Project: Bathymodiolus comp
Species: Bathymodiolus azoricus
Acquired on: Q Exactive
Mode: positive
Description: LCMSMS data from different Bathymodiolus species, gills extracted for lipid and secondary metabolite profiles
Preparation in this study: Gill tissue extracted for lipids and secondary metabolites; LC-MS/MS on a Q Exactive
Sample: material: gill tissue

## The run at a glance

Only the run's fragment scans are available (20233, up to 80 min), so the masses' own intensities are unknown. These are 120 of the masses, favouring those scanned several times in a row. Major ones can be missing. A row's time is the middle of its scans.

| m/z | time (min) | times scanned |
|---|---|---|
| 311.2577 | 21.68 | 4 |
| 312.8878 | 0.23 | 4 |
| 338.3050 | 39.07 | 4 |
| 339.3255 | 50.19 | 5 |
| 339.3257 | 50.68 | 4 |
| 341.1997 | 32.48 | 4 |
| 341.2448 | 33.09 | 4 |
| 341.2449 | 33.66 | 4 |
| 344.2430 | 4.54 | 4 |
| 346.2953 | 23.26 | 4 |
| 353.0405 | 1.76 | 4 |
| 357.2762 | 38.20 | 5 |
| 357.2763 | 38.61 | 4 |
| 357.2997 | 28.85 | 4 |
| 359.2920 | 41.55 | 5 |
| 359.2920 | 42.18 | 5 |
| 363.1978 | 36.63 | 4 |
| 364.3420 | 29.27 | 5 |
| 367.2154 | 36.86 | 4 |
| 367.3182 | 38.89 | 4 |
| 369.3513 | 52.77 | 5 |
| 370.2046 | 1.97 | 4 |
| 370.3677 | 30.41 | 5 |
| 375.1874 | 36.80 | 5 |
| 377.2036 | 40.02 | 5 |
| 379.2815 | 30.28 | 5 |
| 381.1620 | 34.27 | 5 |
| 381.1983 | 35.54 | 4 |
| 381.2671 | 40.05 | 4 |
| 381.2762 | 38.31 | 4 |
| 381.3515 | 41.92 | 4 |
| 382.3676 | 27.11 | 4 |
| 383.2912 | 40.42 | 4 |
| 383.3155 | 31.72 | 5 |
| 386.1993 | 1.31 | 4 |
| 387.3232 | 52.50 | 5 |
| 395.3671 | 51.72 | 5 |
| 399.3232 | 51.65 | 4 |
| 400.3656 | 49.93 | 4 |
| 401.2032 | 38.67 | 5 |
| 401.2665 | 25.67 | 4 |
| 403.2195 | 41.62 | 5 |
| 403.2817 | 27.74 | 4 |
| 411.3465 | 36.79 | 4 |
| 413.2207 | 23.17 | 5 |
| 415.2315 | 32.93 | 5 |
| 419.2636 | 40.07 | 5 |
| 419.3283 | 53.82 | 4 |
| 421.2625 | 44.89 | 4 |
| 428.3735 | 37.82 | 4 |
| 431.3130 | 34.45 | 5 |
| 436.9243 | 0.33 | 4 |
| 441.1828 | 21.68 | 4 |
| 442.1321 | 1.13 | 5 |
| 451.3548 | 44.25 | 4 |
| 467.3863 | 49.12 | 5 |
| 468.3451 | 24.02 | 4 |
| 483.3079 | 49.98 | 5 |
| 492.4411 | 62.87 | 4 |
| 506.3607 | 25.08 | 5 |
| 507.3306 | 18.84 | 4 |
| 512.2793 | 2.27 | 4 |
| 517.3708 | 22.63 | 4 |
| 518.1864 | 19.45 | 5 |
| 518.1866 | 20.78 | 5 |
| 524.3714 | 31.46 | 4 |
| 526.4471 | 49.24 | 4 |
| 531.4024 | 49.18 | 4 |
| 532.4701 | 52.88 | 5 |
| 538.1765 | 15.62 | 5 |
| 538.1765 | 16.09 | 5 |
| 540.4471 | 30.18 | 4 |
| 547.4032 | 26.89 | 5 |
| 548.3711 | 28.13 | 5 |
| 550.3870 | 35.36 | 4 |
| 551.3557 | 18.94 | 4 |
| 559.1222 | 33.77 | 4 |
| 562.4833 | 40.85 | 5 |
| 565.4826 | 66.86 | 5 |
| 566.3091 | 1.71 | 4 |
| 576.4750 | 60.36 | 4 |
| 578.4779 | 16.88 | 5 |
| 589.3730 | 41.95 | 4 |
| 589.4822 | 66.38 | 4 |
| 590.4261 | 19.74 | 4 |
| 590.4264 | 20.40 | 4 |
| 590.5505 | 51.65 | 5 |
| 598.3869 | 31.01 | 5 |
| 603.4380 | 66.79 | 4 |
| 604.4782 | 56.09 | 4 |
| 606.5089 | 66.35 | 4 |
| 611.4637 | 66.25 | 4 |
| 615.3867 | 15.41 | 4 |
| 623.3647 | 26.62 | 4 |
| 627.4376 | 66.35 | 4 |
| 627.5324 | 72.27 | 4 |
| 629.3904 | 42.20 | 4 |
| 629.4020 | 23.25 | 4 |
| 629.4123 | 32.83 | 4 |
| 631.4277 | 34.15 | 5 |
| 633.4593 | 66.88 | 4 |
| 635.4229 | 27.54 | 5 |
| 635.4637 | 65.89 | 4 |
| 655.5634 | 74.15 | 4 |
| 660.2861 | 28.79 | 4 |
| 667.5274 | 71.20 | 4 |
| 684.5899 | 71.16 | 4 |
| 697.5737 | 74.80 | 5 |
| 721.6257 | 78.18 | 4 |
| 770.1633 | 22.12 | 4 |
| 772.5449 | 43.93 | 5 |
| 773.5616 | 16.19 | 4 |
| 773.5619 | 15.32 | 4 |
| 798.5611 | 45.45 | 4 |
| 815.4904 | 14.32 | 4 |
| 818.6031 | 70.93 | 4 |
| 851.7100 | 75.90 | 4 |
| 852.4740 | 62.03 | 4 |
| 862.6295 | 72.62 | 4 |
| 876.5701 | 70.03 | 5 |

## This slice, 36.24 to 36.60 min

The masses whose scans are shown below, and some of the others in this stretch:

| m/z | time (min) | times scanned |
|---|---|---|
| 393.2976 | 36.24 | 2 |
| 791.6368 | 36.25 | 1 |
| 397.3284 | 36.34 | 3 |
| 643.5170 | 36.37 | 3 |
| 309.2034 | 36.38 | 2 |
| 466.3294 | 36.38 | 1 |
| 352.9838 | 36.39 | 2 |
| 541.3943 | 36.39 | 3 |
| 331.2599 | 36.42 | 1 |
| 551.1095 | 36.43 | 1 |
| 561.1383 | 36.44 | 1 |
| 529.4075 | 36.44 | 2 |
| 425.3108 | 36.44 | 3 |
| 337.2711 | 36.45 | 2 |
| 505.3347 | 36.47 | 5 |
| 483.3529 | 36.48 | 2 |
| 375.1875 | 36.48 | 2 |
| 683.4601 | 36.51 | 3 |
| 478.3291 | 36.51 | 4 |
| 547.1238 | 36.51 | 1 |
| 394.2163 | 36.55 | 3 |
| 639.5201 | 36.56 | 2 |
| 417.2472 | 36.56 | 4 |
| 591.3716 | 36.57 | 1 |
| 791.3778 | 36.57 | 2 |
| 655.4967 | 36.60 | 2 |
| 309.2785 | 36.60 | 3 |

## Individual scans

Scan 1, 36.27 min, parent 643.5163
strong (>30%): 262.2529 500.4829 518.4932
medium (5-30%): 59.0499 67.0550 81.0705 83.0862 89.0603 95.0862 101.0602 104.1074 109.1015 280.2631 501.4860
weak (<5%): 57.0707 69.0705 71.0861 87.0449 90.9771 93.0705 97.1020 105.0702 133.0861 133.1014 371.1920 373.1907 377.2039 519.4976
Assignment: Tentatively CCCCCCCCCC=CCCC=CC(O)C(COP(=O)(O)CCN)NC(=O)CCCCCCCCCCCCCCC or a related isomer (C36H71N2O5P, [M+H]+). Confidence 0.52. Likely class: Sphingolipids.
Structure candidates for C36H71N2O5P [M+H]+, most likely first: 0.37 CCCCCCCCCC=CCCC=CC(O)C(COP(=O)(O)CCN)NC(=O)CCCCCCCCCCCCCCC; 0.63 none of these
Peak assignments: m/z 59.0499 C3H7O+; m/z 67.0550 C5H7+; m/z 81.0705 C6H9+; m/z 83.0862 C6H11+; m/z 95.0862 C7H11+; m/z 97.1020 C7H13+; m/z 101.0602 C5H9O2+; m/z 104.1074 C5H14NO+; m/z 109.1015 C8H13+; m/z 262.2529 C18H32N+; m/z 500.4829 C34H62NO+; m/z 518.4932 C34H64NO2+

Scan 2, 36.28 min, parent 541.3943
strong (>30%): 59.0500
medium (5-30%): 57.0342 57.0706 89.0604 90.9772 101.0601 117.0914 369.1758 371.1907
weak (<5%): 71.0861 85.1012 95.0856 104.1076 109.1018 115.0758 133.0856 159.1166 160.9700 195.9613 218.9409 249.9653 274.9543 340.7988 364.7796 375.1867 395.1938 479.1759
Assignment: Tentatively PPG (9), CC(O)COC(C)COC(C)COC(C)COC(C)COC(C)COC(C)COC(C)COC(C)CO (C27H56O10, [M+H]+). Confidence 0.61.
Structure candidates for C27H56O10 [M+H]+, most likely first: 0.61 PPG (9), CC(O)COC(C)COC(C)COC(C)COC(C)COC(C)COC(C)COC(C)COC(C)CO; 0.39 none of these
Peak assignments: m/z 57.0342 C3H5O+; m/z 57.0706 C4H9+; m/z 59.0500 C3H7O+; m/z 89.0604 C4H9O2+; m/z 101.0601 C5H9O2+; m/z 117.0914 C6H13O2+

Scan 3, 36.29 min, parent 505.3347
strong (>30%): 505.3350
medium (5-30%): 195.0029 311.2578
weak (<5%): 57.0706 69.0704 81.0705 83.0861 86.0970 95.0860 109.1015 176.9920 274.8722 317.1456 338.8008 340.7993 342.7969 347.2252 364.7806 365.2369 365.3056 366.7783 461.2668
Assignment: The ion is C24H50NaO9+. Another ion of the same compound would help confirm this.

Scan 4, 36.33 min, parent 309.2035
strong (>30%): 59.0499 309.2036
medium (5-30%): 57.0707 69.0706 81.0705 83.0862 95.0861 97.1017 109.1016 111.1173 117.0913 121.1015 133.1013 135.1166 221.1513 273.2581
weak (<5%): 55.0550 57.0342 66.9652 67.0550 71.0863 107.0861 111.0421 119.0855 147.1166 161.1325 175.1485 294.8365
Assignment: Best ion formula, uncertain: C16H30NaO4+. Confidence 0.64.
Structure candidates for C16H30O4 [M+Na]+, most likely first: 0.20 3-butanoyloxydodecanoic acid, CCCCCCCCCC(CC(=O)O)OC(=O)CCC; 0.80 none of these
Peak assignments: m/z 55.0550 C4H7+; m/z 57.0342 C3H5O+; m/z 57.0707 C4H9+; m/z 59.0499 C3H7O+; m/z 67.0550 C5H7+; m/z 69.0706 C5H9+; m/z 71.0863 C5H11+; m/z 81.0705 C6H9+; m/z 83.0862 C6H11+; m/z 95.0861 C7H11+; m/z 97.1017 C7H13+; m/z 107.0861 C8H11+; m/z 109.1016 C8H13+; m/z 111.0421 C4H8NaO2+; m/z 111.1173 C8H15+; m/z 117.0913 C6H13O2+; m/z 119.0855 C9H11+; m/z 121.1015 C9H13+; m/z 133.1013 C10H13+; m/z 135.1166 C10H15+; m/z 147.1166 C11H15+; m/z 161.1325 C12H17+; m/z 175.1485 C13H19+; m/z 221.1513 C12H22NaO2+ loss of C4H8O2; m/z 309.2036 C16H30NaO4+ precursor

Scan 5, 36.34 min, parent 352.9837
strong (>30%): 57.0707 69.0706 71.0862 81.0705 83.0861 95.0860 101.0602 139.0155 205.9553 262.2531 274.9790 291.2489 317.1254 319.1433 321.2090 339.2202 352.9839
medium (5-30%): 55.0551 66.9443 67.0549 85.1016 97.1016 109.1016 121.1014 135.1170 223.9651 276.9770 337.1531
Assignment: Small ions: 135.1170 C10H15+, 121.1014 C9H13+, 109.1016 C8H13+, 101.0602 C5H9O2+, 97.1016 C7H13+, 95.0860 C7H11+, 85.1016 C6H13+, 83.0861 C6H11+, 81.0705 C6H9+, 71.0862 C5H11+, 69.0706 C5H9+, 67.0549 C5H7+.

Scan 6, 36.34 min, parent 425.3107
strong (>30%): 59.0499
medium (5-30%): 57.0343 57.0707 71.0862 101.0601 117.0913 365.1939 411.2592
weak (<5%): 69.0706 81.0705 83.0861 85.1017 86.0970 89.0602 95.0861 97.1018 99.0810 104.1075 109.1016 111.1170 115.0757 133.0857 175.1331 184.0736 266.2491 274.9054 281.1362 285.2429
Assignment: Tentatively PPG (7), CC(O)COC(C)COC(C)COC(C)COC(C)COC(C)COC(C)CO (C21H44O8, [M+H]+). Confidence 0.70.
Structure candidates for C21H44O8 [M+H]+, most likely first: 0.70 PPG (7), CC(O)COC(C)COC(C)COC(C)COC(C)COC(C)COC(C)CO; 0.30 none of these
Peak assignments: m/z 57.0343 C3H5O+; m/z 57.0707 C4H9+; m/z 59.0499 C3H7O+; m/z 69.0706 C5H9+; m/z 71.0862 C5H11+; m/z 89.0602 C4H9O2+; m/z 101.0601 C5H9O2+; m/z 117.0913 C6H13O2+

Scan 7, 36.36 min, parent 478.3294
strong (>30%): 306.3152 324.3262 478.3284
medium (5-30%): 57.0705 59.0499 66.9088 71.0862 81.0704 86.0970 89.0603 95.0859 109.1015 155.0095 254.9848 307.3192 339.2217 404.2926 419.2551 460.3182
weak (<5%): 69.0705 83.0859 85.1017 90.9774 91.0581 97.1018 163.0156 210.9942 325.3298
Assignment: Best ion formula, uncertain: C24H49NO6P+.

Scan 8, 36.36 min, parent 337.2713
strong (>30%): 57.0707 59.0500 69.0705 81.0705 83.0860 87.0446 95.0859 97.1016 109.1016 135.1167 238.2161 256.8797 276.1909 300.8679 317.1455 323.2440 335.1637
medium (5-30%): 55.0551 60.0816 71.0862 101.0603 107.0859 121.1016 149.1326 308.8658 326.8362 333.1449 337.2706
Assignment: Small ions: 135.1167 C10H15+, 121.1016 C9H13+, 109.1016 C8H13+, 107.0859 C8H11+, 101.0603 C5H9O2+, 97.1016 C7H13+, 95.0859 C7H11+, 87.0446 C4H7O2+, 83.0860 C6H11+, 81.0705 C6H9+, 71.0862 C5H11+, 69.0705 C5H9+.

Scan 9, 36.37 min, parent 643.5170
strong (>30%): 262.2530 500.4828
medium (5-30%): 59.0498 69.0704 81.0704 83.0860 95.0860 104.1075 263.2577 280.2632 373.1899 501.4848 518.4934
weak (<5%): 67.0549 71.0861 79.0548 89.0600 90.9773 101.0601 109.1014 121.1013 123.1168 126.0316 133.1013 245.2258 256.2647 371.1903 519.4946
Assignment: Tentatively CCCCCCCCCC=CCCC=CC(O)C(COP(=O)(O)CCN)NC(=O)CCCCCCCCCCCCCCC or a related isomer (C36H71N2O5P, [M+H]+). Confidence 0.52.
Structure candidates for C36H71N2O5P [M+H]+, most likely first: 0.38 CCCCCCCCCC=CCCC=CC(O)C(COP(=O)(O)CCN)NC(=O)CCCCCCCCCCCCCCC; 0.62 none of these
Peak assignments: m/z 59.0498 C3H7O+; m/z 67.0549 C5H7+; m/z 69.0704 C5H9+; m/z 81.0704 C6H9+; m/z 83.0860 C6H11+; m/z 95.0860 C7H11+; m/z 104.1075 C5H14NO+; m/z 109.1014 C8H13+; m/z 121.1013 C9H13+; m/z 126.0316 C2H9NO3P+; m/z 133.1013 C10H13+; m/z 262.2530 C18H32N+; m/z 500.4828 C34H62NO+; m/z 518.4934 C34H64NO2+

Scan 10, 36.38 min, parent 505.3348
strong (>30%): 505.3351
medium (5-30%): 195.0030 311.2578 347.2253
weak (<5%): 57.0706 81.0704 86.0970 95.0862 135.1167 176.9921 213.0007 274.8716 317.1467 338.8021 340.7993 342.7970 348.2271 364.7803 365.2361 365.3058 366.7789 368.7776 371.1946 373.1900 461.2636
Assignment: Best ion formula, uncertain: C24H50NaO9+. Another ion of the same compound would help confirm this.

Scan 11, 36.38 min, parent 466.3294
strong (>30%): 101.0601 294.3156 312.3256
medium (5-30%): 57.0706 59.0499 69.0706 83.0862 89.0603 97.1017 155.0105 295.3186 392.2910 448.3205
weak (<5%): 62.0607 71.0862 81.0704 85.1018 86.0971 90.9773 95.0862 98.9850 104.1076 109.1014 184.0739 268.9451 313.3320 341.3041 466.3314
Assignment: C23H49NO6P+; most likely C23H48NO6P as [M+H]+. No structure assigned. Confidence 0.95.
Peak assignments: m/z 57.0706 C4H9+; m/z 59.0499 C3H7O+; m/z 69.0706 C5H9+; m/z 83.0862 C6H11+; m/z 97.1017 C7H13+; m/z 101.0601 C5H9O2+; m/z 155.0105 C3H8O5P+; m/z 294.3156 C20H40N+; m/z 448.3205 C23H47NO5P+ loss of H2O; m/z 466.3314 C23H49NO6P+ precursor

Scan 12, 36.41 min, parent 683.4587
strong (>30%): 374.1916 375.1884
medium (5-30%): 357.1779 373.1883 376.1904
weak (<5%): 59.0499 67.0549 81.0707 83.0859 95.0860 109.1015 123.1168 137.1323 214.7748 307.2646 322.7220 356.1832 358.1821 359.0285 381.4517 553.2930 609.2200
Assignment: Candidate ion formulas, none certain: C35H63N4O9+, score 0.15.

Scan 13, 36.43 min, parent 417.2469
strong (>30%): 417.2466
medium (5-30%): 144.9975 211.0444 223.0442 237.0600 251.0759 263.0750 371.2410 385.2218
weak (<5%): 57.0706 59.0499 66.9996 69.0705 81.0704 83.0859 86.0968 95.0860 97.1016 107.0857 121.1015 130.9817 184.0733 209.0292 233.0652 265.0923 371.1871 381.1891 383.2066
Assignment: Mass differences fit CH4O to 385.2218. Small ions: 121.1015 C9H13+, 107.0857 C8H11+, 97.1016 C7H13+, 95.0860 C7H11+, 86.0968 C5H12N+, 83.0859 C6H11+, 81.0704 C6H9+, 69.0705 C5H9+, 59.0499 C3H7O+, 57.0706 C4H9+.

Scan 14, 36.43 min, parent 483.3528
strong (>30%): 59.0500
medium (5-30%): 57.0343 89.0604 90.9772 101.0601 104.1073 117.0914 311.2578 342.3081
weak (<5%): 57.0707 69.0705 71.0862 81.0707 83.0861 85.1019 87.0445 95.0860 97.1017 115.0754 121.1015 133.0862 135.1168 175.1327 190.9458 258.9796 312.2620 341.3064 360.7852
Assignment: [M+H]+ of C24H50O9; probably PPG (8), CC(O)COC(C)COC(C)COC(C)COC(C)COC(C)COC(C)COC(C)CO or a near isomer. Confidence 0.81.
Structure candidates for C24H50O9 [M+H]+, most likely first: 0.23 PPG (8), CC(O)COC(C)COC(C)COC(C)COC(C)COC(C)COC(C)COC(C)CO; 0.13 CC(O)COC(C)COC(C)COC(C)COCC(C)OCC(C)OCC(C)OCC(C)O; 0.64 none of these
Peak assignments: m/z 57.0343 C3H5O+; m/z 57.0707 C4H9+; m/z 59.0500 C3H7O+; m/z 71.0862 C5H11+; m/z 89.0604 C4H9O2+; m/z 101.0601 C5H9O2+; m/z 115.0754 C6H11O2+; m/z 117.0914 C6H13O2+; m/z 341.3064 C21H41O3+

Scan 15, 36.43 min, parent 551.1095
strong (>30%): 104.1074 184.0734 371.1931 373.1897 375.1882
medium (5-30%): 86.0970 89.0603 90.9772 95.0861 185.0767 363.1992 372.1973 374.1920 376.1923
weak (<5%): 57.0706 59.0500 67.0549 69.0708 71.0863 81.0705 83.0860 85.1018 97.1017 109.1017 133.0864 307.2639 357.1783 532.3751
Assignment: Small ions: 104.1074 C5H14NO+, 95.0861 C7H11+, 89.0603 C4H9O2+, 86.0970 C5H12N+. Possible markers: 104.1074 (choline).

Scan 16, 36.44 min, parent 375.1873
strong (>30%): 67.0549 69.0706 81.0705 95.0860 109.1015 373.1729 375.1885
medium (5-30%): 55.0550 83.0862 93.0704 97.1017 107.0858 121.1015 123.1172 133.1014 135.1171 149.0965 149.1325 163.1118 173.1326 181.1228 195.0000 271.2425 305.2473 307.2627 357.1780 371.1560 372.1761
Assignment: Mass differences fit H2O to 357.1780. Candidate ion formulas, none certain: C15H27N4O7+, score 0.68; C21H25F2N2O2+, score 0.12. The first would be C15H26N4O7 as [M+H]+. Assuming C15H27N4O7+: fragment formulas: 357.1780 C15H25N4O6+, 181.1228 C11H17O2+, 173.1326 C13H17+, 163.1118 C11H15O+, 149.1325 C11H17+, 149.0965 C10H13O+, 135.1171 C10H15+, 133.1014 C10H13+, 123.1172 C9H15+, 121.1015 C9H13+, 109.1015 C8H13+, 107.0858 C8H11+, 97.1017 C7H13+, 95.0860 C7H11+, 93.0704 C7H9+, 83.0862 C6H11+, 81.0705 C6H9+, 69.0706 C5H9+, 67.0549 C5H7+, 55.0550 C4H7+.

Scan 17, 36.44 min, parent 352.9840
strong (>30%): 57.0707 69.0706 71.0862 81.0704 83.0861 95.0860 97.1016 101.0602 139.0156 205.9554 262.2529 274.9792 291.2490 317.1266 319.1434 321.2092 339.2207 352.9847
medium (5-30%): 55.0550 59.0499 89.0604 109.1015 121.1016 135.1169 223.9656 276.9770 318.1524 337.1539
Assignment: Small ions: 135.1169 C10H15+, 121.1016 C9H13+, 109.1015 C8H13+, 101.0602 C5H9O2+, 97.1016 C7H13+, 95.0860 C7H11+, 89.0604 C4H9O2+, 83.0861 C6H11+, 81.0704 C6H9+, 71.0862 C5H11+, 69.0706 C5H9+, 59.0499 C3H7O+. Possible markers: 89.0604 (polyethylene glycol unit).

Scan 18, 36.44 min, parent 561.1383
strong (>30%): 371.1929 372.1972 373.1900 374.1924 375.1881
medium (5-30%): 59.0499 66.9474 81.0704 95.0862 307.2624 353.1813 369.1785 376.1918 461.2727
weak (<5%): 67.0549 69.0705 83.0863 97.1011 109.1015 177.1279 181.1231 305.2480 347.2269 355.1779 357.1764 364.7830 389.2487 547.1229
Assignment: Small ions: 95.0862 C7H11+, 81.0704 C6H9+, 59.0499 C3H7O+.

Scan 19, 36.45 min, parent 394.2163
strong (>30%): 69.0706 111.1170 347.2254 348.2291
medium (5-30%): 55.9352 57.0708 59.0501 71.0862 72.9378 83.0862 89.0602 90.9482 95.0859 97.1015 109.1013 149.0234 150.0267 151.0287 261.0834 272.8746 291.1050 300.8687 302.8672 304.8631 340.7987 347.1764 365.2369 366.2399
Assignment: Small ions: 111.1170 C8H15+, 109.1013 C8H13+, 97.1015 C7H13+, 95.0859 C7H11+, 89.0602 C4H9O2+, 83.0862 C6H11+, 71.0862 C5H11+, 69.0706 C5H9+.

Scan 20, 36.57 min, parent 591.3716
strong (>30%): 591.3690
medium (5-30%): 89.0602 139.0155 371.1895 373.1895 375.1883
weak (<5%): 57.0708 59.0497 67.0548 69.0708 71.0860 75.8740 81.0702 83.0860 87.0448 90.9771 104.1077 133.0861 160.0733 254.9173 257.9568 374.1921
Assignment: Small ions: 133.0861 C6H13O3+, 104.1077 C5H14NO+, 89.0602 C4H9O2+, 87.0448 C4H7O2+, 83.0860 C6H11+, 81.0702 C6H9+, 71.0860 C5H11+, 67.0548 C5H7+, 59.0497 C3H7O+. Possible markers: 133.0861 (polyethylene glycol unit), 89.0602 (polyethylene glycol unit).

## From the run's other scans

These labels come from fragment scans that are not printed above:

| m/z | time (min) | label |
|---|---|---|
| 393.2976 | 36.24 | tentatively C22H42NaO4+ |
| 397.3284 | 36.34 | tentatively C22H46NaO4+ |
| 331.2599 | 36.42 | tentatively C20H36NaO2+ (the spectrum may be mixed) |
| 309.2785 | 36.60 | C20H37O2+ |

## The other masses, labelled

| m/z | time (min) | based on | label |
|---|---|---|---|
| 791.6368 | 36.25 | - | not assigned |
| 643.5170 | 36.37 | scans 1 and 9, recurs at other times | tentatively CCCCCCCCCC=CCCC=CC(O)C(COP(=O)(O)CCN)NC(=O)CCCCCCCCCCCCCCC or an isomer, C36H71N2O5P [M+H]+ (perhaps background, or a peak's tail) |
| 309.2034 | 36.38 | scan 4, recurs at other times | tentatively C16H30NaO4+ (perhaps background, or a peak's tail) |
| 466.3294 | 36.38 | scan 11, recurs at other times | probably C23H48NO6P [M+H]+ (perhaps background, or a peak's tail) |
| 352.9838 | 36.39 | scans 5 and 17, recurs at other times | not assigned (perhaps background, or a peak's tail) |
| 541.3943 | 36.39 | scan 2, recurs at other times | tentatively PPG (9), C27H56O10 [M+H]+, usually a lab contaminant (perhaps background, or a peak's tail) |
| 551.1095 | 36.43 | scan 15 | not assigned |
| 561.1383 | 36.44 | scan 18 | not assigned |
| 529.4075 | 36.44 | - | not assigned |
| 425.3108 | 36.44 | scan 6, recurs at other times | tentatively PPG (7), C21H44O8 [M+H]+, usually a lab contaminant (perhaps background, or a peak's tail) |
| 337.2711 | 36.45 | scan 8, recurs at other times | not assigned (perhaps background, or a peak's tail) |
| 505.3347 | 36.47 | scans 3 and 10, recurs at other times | probably C24H50NaO9+ (perhaps background, or a peak's tail) |
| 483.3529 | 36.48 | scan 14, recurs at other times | likely PPG (8) or an isomer, C24H50O9 [M+H]+, usually a lab contaminant (perhaps background, or a peak's tail) |
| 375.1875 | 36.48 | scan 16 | not assigned |
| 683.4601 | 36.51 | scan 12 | not assigned |
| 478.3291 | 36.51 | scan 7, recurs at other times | tentatively C24H49NO6P+ (perhaps background, or a peak's tail) |
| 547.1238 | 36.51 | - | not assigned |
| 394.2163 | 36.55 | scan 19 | not assigned |
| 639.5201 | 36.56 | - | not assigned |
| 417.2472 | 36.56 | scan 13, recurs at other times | not assigned (perhaps background, or a peak's tail) |
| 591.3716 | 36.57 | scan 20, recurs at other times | not assigned (perhaps background, or a peak's tail) |
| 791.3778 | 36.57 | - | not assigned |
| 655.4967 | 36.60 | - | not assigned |